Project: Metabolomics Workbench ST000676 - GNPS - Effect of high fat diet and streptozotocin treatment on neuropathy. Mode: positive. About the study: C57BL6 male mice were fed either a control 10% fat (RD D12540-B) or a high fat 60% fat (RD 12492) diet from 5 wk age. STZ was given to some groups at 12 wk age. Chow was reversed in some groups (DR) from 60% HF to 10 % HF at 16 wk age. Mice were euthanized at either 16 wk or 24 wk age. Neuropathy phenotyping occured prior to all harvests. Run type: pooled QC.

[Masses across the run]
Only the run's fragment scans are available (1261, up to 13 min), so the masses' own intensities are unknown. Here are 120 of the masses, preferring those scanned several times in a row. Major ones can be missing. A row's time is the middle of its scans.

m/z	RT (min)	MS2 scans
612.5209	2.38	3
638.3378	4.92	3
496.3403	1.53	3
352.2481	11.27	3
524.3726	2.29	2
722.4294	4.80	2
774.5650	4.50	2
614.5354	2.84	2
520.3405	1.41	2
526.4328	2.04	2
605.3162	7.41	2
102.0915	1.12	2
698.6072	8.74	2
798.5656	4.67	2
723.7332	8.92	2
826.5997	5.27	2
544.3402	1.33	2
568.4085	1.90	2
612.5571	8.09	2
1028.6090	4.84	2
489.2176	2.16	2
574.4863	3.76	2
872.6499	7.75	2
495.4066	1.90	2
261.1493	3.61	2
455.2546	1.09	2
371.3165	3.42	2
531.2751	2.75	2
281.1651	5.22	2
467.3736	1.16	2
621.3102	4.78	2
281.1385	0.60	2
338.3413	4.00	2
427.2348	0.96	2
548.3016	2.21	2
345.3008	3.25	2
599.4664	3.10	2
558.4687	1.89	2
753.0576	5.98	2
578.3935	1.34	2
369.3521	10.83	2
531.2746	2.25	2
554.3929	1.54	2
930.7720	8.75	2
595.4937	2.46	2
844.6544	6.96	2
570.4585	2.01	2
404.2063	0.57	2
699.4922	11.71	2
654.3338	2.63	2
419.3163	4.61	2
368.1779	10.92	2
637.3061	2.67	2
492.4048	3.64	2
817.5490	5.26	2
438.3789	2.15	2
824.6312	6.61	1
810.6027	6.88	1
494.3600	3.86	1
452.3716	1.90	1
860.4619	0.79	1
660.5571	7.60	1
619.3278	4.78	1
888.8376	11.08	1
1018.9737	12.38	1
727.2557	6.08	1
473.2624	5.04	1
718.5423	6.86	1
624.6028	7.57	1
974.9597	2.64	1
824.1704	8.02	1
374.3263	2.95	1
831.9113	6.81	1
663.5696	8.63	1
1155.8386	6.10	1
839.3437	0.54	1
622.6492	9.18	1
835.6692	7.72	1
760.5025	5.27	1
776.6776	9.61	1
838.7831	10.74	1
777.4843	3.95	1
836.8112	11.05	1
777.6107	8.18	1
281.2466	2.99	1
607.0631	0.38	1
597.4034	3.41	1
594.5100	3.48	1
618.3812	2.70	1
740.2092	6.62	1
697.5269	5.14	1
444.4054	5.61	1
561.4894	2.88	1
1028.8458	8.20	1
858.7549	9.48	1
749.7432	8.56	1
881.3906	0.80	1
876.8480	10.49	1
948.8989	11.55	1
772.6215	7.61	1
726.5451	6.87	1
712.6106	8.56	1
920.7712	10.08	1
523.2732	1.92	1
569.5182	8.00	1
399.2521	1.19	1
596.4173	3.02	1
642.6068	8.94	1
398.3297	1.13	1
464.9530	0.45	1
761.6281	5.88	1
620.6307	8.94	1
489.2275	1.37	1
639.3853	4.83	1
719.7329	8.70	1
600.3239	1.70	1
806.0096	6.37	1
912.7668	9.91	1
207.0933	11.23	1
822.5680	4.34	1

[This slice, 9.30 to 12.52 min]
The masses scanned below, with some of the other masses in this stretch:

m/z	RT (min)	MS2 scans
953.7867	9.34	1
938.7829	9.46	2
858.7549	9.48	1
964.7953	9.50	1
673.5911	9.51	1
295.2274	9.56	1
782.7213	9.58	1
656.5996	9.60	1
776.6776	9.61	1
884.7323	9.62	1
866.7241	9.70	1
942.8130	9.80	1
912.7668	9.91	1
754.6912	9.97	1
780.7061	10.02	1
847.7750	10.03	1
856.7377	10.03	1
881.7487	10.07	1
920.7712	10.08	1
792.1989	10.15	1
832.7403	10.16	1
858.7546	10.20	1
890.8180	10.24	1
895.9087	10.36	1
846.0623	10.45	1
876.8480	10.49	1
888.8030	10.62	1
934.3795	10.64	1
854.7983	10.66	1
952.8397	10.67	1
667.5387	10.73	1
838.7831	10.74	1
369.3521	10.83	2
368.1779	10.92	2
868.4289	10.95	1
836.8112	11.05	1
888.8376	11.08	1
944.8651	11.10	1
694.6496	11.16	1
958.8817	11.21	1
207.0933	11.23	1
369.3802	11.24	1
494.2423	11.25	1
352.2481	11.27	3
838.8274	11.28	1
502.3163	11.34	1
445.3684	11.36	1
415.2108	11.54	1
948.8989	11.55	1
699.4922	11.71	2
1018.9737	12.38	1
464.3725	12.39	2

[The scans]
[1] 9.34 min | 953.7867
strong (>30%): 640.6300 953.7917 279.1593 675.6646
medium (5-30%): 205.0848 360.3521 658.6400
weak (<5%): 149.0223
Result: Tentative composition C59H105N2O7+. Another ion of the same compound would help confirm this.

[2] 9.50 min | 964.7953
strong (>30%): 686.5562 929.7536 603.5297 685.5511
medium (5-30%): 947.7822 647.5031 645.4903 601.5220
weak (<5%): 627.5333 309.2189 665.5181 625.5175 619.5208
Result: Tentative composition C59H107NNaO7+. Another ion of the same compound would help confirm this.

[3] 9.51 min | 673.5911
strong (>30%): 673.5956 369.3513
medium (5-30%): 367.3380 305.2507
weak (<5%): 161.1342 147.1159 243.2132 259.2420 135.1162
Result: Probably CE 20:4, C47H76O2, as [M+H]+. This scan alone may not settle the call.

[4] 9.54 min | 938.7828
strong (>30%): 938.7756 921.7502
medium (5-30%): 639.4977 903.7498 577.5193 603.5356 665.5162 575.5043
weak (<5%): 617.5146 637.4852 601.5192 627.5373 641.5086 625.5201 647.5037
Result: Ion C59H104NO7+, likely [M+NH4]+ of C59H100O7; structure open. Class: Glycerolipids.

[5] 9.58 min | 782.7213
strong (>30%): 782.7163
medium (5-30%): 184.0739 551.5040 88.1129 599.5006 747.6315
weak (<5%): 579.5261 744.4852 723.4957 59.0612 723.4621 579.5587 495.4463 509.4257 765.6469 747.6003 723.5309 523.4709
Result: Small ions: 88.1129 C5H14N+, 59.0612 C2H7N2+.

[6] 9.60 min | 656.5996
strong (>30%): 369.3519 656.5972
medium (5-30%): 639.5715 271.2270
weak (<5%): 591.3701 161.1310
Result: Mass differences fit NH3 to 639.5715. Ion C43H78NO3+, likely [M+NH4]+ of C43H74O3; structure open. Class: Steroids and steroid derivatives.

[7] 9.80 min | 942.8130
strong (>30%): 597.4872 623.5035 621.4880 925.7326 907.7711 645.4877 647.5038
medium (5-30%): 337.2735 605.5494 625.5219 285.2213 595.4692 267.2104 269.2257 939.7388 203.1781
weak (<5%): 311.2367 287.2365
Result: Ion formula C57H109NNaO7+; adduct and structure open. Another ion of the same compound would help confirm this.

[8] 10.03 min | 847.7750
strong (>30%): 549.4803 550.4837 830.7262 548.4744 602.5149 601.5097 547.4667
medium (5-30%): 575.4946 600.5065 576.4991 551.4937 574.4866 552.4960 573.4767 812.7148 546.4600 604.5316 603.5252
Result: Tentative composition C54H103O6+. Another ion of the same compound would help confirm this.

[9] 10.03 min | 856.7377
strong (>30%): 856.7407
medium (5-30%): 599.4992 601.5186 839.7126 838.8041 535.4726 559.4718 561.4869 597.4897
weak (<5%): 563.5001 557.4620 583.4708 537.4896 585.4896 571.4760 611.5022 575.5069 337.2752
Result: Mass differences fit NH3 to 839.7126. Ion formula C54H98NO6+; adduct and structure open. Class: Glycerolipids.

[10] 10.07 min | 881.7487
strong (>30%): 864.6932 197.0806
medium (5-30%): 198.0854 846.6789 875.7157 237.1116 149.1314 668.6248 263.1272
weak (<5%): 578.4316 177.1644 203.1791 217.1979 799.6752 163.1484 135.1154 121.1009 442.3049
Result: Tentative composition C56H98NO6+. The selected precursor is its M+1 isotope peak.

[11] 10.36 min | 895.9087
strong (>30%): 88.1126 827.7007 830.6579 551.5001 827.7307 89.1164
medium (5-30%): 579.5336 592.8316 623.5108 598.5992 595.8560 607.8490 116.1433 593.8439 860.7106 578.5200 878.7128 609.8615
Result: Small ions: 116.1433 C7H18N+, 88.1126 C5H14N+.

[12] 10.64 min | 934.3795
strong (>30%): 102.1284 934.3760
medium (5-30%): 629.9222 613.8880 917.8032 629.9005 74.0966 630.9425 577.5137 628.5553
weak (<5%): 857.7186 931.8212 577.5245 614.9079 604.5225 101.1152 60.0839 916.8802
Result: Small ions: 102.1284 C6H16N+, 74.0966 C4H12N+.

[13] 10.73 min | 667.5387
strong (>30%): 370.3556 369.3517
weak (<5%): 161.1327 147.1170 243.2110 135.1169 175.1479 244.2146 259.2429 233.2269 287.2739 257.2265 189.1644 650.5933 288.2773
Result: Ranked ion formulas (unconfirmed): C35H76N2O7P+, score 0.25.

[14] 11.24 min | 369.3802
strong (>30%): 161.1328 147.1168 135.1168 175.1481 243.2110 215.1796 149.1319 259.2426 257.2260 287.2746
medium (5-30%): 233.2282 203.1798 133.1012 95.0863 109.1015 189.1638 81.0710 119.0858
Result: Small ions: 161.1328 C12H17+, 149.1319 C11H17+, 147.1168 C11H15+, 135.1168 C10H15+, 133.1012 C10H13+.

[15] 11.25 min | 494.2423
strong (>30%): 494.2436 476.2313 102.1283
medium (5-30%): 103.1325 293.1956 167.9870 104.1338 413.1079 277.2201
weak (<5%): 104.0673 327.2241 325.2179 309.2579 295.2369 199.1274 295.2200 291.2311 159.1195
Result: Mass differences fit H2O to 476.2313. Small ions: 102.1283 C6H16N+.

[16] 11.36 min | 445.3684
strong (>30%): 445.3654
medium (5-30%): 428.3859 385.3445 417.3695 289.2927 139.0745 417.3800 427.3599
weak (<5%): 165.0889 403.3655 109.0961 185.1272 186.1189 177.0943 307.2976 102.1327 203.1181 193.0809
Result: Tentative composition C29H49O3+.

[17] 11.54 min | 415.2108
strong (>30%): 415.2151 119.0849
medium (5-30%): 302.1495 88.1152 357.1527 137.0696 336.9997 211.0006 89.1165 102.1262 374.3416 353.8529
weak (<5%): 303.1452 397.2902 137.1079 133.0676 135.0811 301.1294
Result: Tentative composition C22H32NaO6+. This scan alone may not settle the call.

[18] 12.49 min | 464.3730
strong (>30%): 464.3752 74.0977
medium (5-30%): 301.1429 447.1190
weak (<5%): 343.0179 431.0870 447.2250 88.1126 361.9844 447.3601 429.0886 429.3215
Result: Tentative composition C28H50NO4+. This scan alone may not settle the call.

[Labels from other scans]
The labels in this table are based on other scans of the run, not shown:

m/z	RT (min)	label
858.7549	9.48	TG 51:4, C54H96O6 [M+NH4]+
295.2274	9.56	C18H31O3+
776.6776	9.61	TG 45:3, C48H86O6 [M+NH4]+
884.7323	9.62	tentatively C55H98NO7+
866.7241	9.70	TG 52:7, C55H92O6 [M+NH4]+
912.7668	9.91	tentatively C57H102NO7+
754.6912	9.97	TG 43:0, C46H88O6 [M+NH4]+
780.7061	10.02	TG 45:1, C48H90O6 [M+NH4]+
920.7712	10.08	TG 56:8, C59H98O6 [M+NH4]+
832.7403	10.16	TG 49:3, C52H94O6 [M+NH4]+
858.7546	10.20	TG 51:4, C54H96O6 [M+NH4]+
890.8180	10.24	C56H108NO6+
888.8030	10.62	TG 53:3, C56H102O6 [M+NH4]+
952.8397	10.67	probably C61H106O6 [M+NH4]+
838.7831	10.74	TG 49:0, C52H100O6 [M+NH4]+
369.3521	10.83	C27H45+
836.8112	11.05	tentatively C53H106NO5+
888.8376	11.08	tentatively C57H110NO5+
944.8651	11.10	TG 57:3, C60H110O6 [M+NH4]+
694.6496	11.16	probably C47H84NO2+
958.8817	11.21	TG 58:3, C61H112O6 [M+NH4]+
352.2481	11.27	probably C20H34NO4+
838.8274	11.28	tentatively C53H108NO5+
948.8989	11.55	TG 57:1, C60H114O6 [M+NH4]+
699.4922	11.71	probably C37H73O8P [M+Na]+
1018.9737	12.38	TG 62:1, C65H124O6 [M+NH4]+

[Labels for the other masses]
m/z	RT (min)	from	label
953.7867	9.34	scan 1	tentatively C59H105N2O7+
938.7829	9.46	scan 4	probably C59H100O7 [M+NH4]+
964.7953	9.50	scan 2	tentatively C59H107NNaO7+
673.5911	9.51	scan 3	likely CE 20:4, C47H76O2 [M+H]+
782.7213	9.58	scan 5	unknown
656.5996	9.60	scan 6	probably C43H74O3 [M+NH4]+
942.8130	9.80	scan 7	probably C57H109NNaO7+
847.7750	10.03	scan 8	tentatively C54H103O6+
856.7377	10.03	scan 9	C54H98NO6+
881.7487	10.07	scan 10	perhaps an isotope peak of C56H98NO6+
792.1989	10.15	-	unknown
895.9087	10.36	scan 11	unknown
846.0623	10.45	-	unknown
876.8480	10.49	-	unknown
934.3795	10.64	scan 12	unknown
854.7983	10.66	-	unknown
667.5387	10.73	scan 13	unknown
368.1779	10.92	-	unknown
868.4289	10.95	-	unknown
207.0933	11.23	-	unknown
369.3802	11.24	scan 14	unknown
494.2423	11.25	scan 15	unknown
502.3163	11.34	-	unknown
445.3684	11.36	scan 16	tentatively C29H49O3+
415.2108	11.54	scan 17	tentatively C22H32NaO6+
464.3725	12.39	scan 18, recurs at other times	tentatively C28H50NO4+ (perhaps background, or a peak's tail)